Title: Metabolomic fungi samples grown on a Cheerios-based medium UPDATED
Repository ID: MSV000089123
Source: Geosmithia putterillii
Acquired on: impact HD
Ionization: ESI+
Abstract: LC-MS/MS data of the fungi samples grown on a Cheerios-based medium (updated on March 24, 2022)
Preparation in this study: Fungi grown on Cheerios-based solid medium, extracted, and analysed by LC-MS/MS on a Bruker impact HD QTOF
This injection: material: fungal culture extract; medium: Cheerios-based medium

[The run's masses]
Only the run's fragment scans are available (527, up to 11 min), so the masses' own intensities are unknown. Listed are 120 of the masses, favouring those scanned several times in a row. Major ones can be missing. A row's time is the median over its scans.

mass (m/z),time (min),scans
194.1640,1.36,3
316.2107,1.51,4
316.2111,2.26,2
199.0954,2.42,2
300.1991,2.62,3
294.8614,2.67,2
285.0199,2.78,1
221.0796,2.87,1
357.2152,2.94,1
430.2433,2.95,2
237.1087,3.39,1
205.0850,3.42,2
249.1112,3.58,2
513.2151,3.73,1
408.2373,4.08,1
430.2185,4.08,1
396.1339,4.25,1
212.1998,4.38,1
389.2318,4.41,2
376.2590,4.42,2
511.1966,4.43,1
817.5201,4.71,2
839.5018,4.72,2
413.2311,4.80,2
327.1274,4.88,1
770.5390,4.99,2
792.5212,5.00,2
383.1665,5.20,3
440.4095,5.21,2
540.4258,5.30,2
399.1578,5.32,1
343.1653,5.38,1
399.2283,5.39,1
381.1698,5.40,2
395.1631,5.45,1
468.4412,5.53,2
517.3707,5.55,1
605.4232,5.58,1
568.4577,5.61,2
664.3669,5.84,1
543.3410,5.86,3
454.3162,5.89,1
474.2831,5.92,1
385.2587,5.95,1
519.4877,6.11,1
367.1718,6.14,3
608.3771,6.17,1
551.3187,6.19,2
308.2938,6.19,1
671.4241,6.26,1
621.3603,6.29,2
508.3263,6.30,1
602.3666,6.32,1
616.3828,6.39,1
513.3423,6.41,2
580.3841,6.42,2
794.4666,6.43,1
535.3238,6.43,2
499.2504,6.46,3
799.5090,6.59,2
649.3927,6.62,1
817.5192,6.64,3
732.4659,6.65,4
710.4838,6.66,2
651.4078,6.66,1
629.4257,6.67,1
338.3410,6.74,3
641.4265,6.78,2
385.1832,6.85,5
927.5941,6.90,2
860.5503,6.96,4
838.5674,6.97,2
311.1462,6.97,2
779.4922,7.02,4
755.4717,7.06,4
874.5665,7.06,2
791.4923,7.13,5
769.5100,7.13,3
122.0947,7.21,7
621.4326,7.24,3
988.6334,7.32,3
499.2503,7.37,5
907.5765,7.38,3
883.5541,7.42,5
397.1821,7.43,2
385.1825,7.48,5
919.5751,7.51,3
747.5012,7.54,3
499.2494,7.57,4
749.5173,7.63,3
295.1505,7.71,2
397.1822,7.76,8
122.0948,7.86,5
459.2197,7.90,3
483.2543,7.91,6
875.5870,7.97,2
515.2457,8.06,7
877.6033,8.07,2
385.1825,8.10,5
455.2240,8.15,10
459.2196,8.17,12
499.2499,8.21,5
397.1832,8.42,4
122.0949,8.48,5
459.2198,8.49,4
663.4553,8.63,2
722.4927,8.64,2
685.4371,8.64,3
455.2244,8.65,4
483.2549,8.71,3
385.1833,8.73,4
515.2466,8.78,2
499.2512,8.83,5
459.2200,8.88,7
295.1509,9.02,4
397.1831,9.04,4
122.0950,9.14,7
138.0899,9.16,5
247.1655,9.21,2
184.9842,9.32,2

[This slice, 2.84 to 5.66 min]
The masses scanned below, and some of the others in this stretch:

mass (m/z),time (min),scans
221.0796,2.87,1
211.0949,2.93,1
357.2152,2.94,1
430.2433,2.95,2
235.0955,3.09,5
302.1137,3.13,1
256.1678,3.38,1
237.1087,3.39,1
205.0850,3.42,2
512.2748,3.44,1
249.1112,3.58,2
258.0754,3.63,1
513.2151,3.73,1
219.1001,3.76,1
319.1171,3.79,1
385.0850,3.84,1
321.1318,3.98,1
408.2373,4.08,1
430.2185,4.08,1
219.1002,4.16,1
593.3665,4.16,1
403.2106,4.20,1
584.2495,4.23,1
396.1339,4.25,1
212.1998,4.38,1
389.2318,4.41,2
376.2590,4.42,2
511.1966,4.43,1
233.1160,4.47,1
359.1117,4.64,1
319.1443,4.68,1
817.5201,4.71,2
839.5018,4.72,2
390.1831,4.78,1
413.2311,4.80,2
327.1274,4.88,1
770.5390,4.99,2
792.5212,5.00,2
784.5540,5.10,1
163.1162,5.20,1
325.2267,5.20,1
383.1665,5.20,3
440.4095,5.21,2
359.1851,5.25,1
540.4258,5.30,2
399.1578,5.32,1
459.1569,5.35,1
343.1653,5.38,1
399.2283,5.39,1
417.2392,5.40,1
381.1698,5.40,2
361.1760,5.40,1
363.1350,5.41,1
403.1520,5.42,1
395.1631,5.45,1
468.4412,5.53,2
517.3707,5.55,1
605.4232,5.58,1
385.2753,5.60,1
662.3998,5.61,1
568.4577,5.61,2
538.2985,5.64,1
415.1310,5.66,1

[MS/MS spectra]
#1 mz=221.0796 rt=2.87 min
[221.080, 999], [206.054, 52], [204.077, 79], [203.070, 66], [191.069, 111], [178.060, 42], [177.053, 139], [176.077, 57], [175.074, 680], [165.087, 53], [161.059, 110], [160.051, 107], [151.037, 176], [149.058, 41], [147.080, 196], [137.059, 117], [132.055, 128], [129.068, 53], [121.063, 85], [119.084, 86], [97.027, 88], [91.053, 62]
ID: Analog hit: 7-hydroxy-3-(hydroxymethyl)-5-methylisochromen-1-one | Cc1cc(O)cc2c(=O)oc(CO)cc12 | [M+H]+ | delta +14.0157 | +CH2. Formula C12H12O4, [M+H]+. The scaffold is a hypothesis.

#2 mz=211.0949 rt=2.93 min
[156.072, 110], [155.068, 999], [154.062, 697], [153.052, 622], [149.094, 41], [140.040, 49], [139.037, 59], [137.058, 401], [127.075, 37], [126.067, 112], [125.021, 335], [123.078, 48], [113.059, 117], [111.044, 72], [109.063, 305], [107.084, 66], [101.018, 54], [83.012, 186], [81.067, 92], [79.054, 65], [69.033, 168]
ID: Peaks explained: 155.068 C8H11O3+, 137.058 C8H9O2+, 109.063 C7H9O+, 83.012 C4H3O2+. Best ion formula, uncertain: C11H15O4+. Estimated probability 0.65.

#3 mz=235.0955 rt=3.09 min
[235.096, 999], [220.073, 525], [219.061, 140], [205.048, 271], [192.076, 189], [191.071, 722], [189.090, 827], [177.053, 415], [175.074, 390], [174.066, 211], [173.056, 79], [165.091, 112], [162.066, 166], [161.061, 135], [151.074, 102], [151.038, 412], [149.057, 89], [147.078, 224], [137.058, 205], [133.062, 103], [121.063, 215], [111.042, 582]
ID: Assigned product ions: 189.090 C12H13O2+, 111.042 C6H7O2+. Likely formula C13H14O4 ([M+H]+, ion C13H15O4+). Estimated probability 0.95.

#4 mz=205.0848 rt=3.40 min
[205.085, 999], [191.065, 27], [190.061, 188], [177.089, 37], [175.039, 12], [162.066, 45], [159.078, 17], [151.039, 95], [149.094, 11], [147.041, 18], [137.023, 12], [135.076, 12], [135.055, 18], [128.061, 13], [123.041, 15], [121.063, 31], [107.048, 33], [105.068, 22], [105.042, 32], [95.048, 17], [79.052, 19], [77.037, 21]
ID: Fragment formulas: 177.089 C11H13O2+, 151.039 C8H7O3+, 107.048 C7H7O+. Ion formula C12H13O3+; adduct and structure open. Estimated probability 0.94.
Structure candidates for C12H12O3 [M+H]+, most likely first:
- 2-ethyl-7-hydroxy-5-methylchromen-4-one, CCc1cc(=O)c2c(C)cc(O)cc2o1 14%
- 7-hydroxy-2,3,5-trimethylchromen-4-one, Cc1oc2cc(O)cc(C)c2c(=O)c1C 3%
- something else 83%

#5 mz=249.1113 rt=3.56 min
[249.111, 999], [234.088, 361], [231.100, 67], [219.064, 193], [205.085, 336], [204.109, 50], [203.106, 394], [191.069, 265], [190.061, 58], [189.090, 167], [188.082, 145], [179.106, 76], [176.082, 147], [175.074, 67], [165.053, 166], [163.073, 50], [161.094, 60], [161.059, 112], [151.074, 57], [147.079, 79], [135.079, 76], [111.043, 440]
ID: Fragments: 205.085 C12H13O3+, 203.106 C13H15O2+, 191.069 C11H11O3+, 111.043 C6H7O2+. Likely formula C14H16O4 ([M+H]+, ion C14H17O4+). Estimated probability 0.92.

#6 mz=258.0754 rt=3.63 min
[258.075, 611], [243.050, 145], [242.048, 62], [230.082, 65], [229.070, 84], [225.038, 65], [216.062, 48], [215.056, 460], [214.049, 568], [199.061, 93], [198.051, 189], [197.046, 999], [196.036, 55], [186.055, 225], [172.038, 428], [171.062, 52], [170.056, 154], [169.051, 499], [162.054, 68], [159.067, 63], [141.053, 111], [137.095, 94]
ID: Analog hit: 5,6-Dimethoxynaphtol[2,3-b]furan-4,9-dione | COc1ccc2c(c1OC)C(=O)c1ccoc1C2=O | [M+H]+ | delta -0.9840 | +HN -O. Ion C14H12NO4+, neutral C14H11NO4. The formula is firmer than the structure.

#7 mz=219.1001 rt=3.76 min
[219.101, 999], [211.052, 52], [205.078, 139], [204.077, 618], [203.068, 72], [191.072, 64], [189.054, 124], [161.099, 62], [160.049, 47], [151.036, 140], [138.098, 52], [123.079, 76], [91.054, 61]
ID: Neutral losses: C5H8 to 151.036. Assigned ions: 203.068 C12H11O3+, 189.054 C11H9O3+, 123.079 C8H11O+, 91.054 C7H7+. Likely formula C13H14O3 ([M+H]+, ion C13H15O3+). Estimated probability 0.71.

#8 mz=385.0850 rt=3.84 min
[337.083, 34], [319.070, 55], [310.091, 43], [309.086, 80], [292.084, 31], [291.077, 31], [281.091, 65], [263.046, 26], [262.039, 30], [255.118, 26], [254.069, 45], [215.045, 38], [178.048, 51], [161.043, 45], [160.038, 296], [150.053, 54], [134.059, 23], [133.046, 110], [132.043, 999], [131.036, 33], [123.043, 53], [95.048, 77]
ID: Assigned product ions: 160.038 C9H6NO2+, 132.043 C8H6NO+. Best ion formula, uncertain: C19H17N2O5S+. Estimated probability 0.55.

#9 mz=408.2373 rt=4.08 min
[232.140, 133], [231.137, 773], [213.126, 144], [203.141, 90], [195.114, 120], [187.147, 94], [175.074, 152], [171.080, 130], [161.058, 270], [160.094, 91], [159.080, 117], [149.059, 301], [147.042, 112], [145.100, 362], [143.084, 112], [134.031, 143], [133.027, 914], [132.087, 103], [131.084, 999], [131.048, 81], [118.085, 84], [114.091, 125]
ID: Peaks explained: 231.137 C15H19O2+, 145.100 C11H13+, 133.027 C8H5O2+, 131.084 C10H11+. Likely formula C22H33NO6 ([M+H]+, ion C22H34NO6+). Estimated probability 0.96.
Structure candidates for C22H33NO6 [M+H]+, most likely first:
- Berkedrimane B, CC(=O)NC(C(=O)OC1CCC(C)(C)C2CC=C3C(=O)OCC3(O)C12C)C(C)C 46%
- Minioluteumide D, CC(=O)NC(C(=O)OC1CCC(C)(C)C2CC(O)C3=C(COC3=O)C12C)C(C)C 8%
- something else 46%

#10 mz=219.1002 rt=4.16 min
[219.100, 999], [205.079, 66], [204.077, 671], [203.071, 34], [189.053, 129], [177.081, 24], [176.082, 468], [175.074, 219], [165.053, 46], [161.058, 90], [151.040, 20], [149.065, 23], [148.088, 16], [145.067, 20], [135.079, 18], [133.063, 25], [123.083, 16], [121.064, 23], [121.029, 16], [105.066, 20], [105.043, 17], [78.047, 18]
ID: Peaks explained: 189.053 C11H9O3+, 175.074 C11H11O2+, 161.058 C10H9O2+. Likely formula C13H14O3 ([M+H]+, ion C13H15O3+). Estimated probability 0.97.
Structure candidates for C13H14O3 [M+H]+, most likely first:
- 7-methoxy-2,3,6-trimethylchromone, COc1cc2oc(C)c(C)c(=O)c2cc1C 12%
- 7-methoxy-2,3,8-trimethylchromen-4-one, COc1ccc2c(=O)c(C)c(C)oc2c1C 8%
- 2-ethyl-7-methoxy-5-methylchromen-4-one, CCc1cc(=O)c2c(C)cc(OC)cc2o1 6%
- 2-ethyl-7-methoxy-8-methylchromen-4-one, CCc1cc(=O)c2ccc(OC)c(C)c2o1 4%
- something else 70%

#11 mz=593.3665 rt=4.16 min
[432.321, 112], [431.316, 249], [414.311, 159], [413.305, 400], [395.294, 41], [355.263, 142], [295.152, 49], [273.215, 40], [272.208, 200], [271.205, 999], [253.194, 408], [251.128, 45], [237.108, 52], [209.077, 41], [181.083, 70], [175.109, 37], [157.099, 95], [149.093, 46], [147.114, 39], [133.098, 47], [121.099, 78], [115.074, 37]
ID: Assigned product ions: 413.305 C27H41O3+, 355.263 C24H35O2+, 271.205 C19H27O+, 253.194 C19H25+. Likely formula C33H52O9 ([M+H]+, ion C33H53O9+). Estimated probability 0.91. Class: Steroids and steroid derivatives.

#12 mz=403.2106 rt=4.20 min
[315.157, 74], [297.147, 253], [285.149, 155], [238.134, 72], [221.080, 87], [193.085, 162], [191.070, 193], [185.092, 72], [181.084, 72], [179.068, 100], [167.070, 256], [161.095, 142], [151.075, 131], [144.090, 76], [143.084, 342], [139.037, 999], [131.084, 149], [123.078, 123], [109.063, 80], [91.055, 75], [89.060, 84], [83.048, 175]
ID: Fragment formulas: 297.147 C19H21O3+, 167.070 C9H11O3+, 143.084 C11H11+, 139.037 C7H7O3+. Likely formula C23H30O6 ([M+H]+, ion C23H31O6+). Estimated probability 0.98.
Structure candidates for C23H30O6 [M+H]+, most likely first:
- Citreoviridin, COc1cc(=O)oc(C=CC=CC=CC(C)=CC2(C)OC(C)C(C)(O)C2O)c1C 16%
- Citreoviridin 1b, COc1cc(C=CC=CC=CC(C)=CC2(C)OC(C)C(C)(O)C2O)oc(=O)c1C 10%
- something else 74%

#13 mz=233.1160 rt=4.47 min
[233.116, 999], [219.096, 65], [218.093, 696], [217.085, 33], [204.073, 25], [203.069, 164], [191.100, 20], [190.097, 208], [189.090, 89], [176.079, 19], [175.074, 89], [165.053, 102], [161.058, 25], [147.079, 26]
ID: Neutral losses: C5H8 to 165.053. Peaks explained: 203.069 C12H11O3+, 165.053 C9H9O3+. Best ion formula, uncertain: C14H17O3+. Estimated probability 0.85.
Structure candidates for C14H16O3 [M+H]+, most likely first:
- 1,4,6-trimethoxy-2-methylnaphthalene, COc1ccc2c(OC)c(C)cc(OC)c2c1 6%
- Spiciferone G, CCC1(C)C=CC(=O)c2c1oc(C)c(C)c2=O 6%
- something else 88%

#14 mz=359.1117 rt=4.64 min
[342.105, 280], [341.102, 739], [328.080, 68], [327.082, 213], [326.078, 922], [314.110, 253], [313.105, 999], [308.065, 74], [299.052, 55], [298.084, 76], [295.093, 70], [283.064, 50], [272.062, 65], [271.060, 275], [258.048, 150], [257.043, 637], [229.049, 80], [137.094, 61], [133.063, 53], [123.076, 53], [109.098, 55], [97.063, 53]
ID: Assigned ions: 341.102 C19H17O6+, 313.105 C18H17O5+, 295.093 C18H15O4+, 257.043 C14H9O5+, 229.049 C13H9O4+, 137.094 C9H13O+. Likely formula C19H18O7 ([M+H]+, ion C19H19O7+). Estimated probability 0.99.

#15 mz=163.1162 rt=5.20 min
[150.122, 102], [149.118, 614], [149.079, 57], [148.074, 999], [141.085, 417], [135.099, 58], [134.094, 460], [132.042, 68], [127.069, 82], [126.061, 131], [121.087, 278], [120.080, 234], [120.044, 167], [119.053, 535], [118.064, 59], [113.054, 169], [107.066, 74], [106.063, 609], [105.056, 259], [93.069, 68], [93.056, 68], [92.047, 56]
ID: Unknown.

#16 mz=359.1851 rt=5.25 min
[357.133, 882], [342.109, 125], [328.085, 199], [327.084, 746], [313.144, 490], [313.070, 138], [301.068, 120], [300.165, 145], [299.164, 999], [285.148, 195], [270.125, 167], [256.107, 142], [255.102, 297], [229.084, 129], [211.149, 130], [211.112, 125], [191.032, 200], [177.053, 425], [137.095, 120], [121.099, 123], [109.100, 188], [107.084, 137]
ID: Neutral losses: C2H4O2 to 299.164. Low-mass fragments fit 137.095 C9H13O+, 109.100 C8H13+, 107.084 C8H11+.

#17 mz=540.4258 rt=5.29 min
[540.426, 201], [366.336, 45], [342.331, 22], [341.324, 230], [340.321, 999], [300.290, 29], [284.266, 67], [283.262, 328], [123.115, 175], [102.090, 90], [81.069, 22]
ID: Best ion formula, uncertain: C31H58NO6+. A better scan would help confirm this.

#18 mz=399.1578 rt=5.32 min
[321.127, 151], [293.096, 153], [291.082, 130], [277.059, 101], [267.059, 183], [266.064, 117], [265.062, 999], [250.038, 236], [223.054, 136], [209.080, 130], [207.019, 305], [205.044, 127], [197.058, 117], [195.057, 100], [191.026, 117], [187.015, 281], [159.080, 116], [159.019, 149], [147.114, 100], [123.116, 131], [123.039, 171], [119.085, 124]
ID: Likely metal adduct ion. Estimated probability 0.63.

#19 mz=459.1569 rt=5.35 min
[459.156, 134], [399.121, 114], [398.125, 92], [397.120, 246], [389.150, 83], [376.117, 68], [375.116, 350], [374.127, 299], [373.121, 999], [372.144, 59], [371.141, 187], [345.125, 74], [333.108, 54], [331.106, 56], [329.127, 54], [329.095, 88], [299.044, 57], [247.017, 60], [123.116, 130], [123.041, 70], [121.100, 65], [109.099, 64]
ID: Low-mass fragments fit 123.116 C9H15+, 121.100 C9H13+.

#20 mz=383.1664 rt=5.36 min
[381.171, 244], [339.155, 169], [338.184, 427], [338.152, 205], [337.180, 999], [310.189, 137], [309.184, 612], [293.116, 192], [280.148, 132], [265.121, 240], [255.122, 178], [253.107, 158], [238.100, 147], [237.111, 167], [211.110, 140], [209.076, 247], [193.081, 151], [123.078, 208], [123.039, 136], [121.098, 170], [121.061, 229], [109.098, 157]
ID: No annotation.

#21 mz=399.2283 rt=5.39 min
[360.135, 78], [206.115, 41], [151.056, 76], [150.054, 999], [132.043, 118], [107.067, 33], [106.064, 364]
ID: [M+H]+ of C23H30N2O4; a weak lead is CCCCOC(=O)Nc1ccc(Cc2ccc(NC(=O)OCCCC)cc2)cc1 or something close to it. Estimated probability 0.50.
Structure candidates for C23H30N2O4 [M+H]+, most likely first:
- CCCCOC(=O)Nc1ccc(Cc2ccc(NC(=O)OCCCC)cc2)cc1 20%
- CC(C)COC(=O)Nc1ccc(Cc2ccc(NC(=O)OCC(C)C)cc2)cc1 19%
- something else 61%

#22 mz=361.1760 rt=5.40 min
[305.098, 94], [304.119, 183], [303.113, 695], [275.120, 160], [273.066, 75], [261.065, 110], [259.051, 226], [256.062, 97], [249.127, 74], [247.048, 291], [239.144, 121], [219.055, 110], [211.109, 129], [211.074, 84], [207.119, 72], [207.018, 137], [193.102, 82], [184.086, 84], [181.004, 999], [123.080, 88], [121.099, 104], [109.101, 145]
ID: Low-mass fragments fit 123.080 C8H11O+, 109.101 C8H13+.

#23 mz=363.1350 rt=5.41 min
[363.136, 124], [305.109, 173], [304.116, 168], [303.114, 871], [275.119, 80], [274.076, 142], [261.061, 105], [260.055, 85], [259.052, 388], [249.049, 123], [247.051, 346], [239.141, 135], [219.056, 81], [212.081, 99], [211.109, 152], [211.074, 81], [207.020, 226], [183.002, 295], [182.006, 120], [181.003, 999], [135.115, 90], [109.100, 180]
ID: Low-mass fragments fit 135.115 C10H15+, 109.100 C8H13+.

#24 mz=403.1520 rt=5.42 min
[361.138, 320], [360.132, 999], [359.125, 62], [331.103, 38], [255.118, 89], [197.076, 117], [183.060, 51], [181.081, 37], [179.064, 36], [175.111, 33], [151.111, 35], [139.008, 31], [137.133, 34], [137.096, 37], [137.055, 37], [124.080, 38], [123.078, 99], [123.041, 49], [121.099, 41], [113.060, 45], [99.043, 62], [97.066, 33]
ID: Ion formula C23H24NaO5+; adduct and structure open. Another ion of the same compound would help confirm this.

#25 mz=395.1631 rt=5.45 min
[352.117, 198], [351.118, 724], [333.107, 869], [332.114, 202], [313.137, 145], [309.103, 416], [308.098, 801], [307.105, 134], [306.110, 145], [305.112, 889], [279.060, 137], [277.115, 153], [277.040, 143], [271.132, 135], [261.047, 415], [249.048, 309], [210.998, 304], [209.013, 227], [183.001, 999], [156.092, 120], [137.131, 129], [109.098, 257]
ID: Likely calcium adduct ion: CaC13H31N4O5S+. Estimated probability 0.65.

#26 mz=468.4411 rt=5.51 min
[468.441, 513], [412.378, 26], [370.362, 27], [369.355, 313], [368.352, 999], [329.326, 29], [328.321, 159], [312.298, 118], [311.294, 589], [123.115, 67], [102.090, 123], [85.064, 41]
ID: Peaks explained: 368.352 C23H46NO2+, 311.294 C20H39O2+, 123.115 C9H15+, 102.090 C5H12NO+. [M+H]+ of C29H57NO3; a weak lead is CCCCCCCCCCCCCCCCCC(=O)OCCN1C(C)(C)CC(O)CC1(C)C or something close to it. Estimated probability 0.63. Class: Fatty Acyls.

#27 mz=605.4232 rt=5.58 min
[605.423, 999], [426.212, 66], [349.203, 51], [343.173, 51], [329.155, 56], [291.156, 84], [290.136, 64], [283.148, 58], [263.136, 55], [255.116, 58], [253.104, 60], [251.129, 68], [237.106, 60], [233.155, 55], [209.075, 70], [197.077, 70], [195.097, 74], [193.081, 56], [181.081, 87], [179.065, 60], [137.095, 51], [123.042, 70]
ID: Best ion formula, uncertain: C30H62NaO10+. Another ion of the same compound would help confirm this.

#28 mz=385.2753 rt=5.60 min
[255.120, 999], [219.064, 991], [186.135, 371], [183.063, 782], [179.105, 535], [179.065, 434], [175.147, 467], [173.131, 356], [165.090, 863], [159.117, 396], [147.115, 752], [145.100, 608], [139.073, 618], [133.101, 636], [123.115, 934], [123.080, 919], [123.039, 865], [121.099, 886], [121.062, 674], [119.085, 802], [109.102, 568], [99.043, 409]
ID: Best ion formula, uncertain: C25H37O3+. A better scan would help confirm this.

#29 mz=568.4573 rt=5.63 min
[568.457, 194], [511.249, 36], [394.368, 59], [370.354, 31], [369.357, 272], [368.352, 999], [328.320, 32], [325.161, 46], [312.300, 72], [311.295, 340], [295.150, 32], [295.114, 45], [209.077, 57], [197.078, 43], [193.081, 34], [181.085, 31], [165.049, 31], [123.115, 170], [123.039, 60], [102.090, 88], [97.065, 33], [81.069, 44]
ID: Peaks explained: 368.352 C23H46NO2+, 123.115 C9H15+. Likely formula C33H61NO6 ([M+H]+, ion C33H62NO6+). Estimated probability 0.81.
Structure candidates for C33H61NO6 [M+H]+, most likely first:
- CCCCCCCCCCCCCCCCCC(=O)OCCN1C(C)(C)CC(OC(=O)CCC(=O)O)CC1(C)C (in silico) 21%
- something else 79%

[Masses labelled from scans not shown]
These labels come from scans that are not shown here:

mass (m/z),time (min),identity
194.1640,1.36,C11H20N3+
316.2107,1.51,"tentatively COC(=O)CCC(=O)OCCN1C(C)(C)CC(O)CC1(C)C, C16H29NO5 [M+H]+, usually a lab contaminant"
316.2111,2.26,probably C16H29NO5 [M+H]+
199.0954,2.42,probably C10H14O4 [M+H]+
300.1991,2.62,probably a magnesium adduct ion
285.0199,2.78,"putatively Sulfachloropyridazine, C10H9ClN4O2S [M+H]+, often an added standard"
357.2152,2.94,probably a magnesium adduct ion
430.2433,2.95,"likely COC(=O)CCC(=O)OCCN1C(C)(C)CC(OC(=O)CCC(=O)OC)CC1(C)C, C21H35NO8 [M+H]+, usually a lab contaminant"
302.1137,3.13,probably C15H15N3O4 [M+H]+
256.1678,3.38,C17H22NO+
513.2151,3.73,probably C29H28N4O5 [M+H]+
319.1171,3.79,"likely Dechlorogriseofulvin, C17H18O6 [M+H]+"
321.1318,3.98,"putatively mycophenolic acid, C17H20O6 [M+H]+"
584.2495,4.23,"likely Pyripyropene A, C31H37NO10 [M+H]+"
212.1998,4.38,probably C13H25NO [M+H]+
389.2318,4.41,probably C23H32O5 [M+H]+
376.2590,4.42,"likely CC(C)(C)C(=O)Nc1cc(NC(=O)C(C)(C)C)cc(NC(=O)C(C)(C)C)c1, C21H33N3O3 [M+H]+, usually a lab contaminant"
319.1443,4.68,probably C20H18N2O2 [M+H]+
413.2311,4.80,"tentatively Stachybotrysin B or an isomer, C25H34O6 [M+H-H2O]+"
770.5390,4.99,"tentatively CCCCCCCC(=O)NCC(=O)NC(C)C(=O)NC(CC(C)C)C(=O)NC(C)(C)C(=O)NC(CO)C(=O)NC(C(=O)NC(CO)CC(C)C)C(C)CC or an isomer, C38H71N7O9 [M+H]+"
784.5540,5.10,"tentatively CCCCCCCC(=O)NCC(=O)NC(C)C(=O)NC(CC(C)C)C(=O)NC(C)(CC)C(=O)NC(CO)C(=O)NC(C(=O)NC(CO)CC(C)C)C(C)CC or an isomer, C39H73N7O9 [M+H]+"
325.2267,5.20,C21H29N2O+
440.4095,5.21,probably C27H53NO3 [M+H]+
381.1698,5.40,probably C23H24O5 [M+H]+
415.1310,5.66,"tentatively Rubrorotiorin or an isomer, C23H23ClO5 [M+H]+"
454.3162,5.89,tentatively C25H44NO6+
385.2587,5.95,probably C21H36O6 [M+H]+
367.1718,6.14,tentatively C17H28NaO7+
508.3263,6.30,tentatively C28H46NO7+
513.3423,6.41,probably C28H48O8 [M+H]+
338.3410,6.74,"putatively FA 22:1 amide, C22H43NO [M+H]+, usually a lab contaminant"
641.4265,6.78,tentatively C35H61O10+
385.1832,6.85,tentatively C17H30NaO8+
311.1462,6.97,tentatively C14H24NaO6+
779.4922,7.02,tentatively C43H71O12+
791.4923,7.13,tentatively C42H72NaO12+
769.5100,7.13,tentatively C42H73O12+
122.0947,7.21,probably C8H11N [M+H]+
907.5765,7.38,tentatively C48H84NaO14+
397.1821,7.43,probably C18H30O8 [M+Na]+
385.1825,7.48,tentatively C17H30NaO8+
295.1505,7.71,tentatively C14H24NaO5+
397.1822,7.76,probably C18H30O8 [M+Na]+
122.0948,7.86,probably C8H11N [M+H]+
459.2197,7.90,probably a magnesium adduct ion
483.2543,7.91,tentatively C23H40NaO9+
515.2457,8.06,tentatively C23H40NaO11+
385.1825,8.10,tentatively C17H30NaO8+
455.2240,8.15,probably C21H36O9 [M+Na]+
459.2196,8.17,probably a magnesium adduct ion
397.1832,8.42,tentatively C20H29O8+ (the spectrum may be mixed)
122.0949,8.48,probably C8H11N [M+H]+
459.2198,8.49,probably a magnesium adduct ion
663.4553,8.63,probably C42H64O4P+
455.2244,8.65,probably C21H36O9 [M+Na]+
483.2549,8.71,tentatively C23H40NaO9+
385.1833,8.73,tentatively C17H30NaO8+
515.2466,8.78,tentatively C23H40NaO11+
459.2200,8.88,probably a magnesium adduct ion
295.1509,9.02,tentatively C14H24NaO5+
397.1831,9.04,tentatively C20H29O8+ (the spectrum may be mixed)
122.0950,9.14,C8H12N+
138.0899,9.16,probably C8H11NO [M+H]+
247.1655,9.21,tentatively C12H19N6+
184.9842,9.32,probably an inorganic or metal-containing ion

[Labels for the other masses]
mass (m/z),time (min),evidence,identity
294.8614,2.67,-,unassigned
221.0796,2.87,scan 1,probably C12H12O4 [M+H]+
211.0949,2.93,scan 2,tentatively C11H15O4+
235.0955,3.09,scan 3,probably C13H14O4 [M+H]+
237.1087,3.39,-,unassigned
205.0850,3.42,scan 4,C12H13O3+
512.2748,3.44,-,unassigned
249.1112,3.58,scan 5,probably C14H16O4 [M+H]+
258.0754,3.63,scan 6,probably C14H11NO4 [M+H]+
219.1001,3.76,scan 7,probably C13H14O3 [M+H]+
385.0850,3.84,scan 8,tentatively C19H17N2O5S+
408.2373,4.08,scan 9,probably C22H33NO6 [M+H]+
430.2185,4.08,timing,probably [M+Na]+ of the molecule that gives 408.2373 (C22H33NO6)
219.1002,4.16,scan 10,probably C13H14O3 [M+H]+
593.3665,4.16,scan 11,probably C33H52O9 [M+H]+
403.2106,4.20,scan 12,probably C23H30O6 [M+H]+
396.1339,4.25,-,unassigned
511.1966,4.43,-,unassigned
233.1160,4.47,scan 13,tentatively C14H17O3+
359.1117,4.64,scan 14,probably C19H18O7 [M+H]+
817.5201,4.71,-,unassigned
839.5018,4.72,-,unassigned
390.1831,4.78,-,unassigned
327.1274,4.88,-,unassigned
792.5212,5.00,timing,probably [M+Na]+ of the molecule that gives 770.5390 (C38H71N7O9)
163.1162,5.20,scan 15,unassigned
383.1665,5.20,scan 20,unassigned
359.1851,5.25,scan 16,unassigned
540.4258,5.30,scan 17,tentatively C31H58NO6+
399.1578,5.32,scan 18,probably a metal adduct ion
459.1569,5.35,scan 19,unassigned
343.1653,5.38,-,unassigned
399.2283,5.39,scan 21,"tentatively CCCCOC(=O)Nc1ccc(Cc2ccc(NC(=O)OCCCC)cc2)cc1 or an isomer, C23H30N2O4 [M+H]+, usually a lab contaminant"
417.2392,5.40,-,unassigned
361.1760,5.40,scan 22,unassigned
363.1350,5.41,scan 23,unassigned
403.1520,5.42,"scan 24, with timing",probably [M+Na]+ of the molecule that gives 381.1698 (C23H24O5)
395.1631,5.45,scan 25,probably a calcium adduct ion
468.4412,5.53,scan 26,"tentatively CCCCCCCCCCCCCCCCCC(=O)OCCN1C(C)(C)CC(O)CC1(C)C or an isomer, C29H57NO3 [M+H]+, usually a lab contaminant"
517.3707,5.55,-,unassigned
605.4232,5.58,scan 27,tentatively C30H62NaO10+
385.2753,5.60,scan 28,tentatively C25H37O3+
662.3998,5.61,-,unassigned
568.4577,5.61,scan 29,probably C33H61NO6 [M+H]+
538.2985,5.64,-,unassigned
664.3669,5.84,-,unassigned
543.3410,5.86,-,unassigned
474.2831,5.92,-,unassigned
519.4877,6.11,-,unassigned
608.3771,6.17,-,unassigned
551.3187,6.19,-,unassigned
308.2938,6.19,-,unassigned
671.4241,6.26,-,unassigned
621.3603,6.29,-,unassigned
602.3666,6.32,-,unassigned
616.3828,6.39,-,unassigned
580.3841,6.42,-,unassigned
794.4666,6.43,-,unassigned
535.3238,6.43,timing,probably [M+Na]+ of the molecule that gives 513.3423 (C28H48O8)
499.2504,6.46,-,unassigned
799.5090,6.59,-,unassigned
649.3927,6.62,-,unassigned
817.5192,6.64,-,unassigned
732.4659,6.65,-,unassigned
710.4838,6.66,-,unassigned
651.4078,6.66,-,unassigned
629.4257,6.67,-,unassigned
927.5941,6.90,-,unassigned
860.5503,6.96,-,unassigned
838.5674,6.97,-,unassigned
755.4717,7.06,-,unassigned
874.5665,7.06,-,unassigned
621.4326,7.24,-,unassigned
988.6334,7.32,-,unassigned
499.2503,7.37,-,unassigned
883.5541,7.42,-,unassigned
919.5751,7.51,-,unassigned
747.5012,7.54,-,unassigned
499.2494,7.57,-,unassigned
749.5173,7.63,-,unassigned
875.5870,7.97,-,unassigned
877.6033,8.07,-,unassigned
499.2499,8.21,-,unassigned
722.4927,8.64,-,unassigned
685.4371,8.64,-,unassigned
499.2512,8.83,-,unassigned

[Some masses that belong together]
- At 4.08 min, 2 masses probably come from one molecule, C22H33NO6: 408.2373 [M+H]+ and 430.2185 [M+Na]+.
- At 4.99 min, 2 masses probably come from one molecule, tentatively CCCCCCCC(=O)NCC(=O)NC(C)C(=O)NC(CC(C)C)C(=O)NC(C)(C)C(=O)NC(CO)C(=O)NC(C(=O)NC(CO)CC(C)C)C(C)CC or an isomer (C38H71N7O9): 770.5390 [M+H]+ and 792.5212 [M+Na]+.
- At 5.40 min, 2 masses probably come from one molecule, C23H24O5: 381.1698 [M+H]+ and 403.1520 [M+Na]+.
- At 6.41 min, 2 masses probably come from one molecule, C28H48O8: 513.3423 [M+H]+ and 535.3238 [M+Na]+.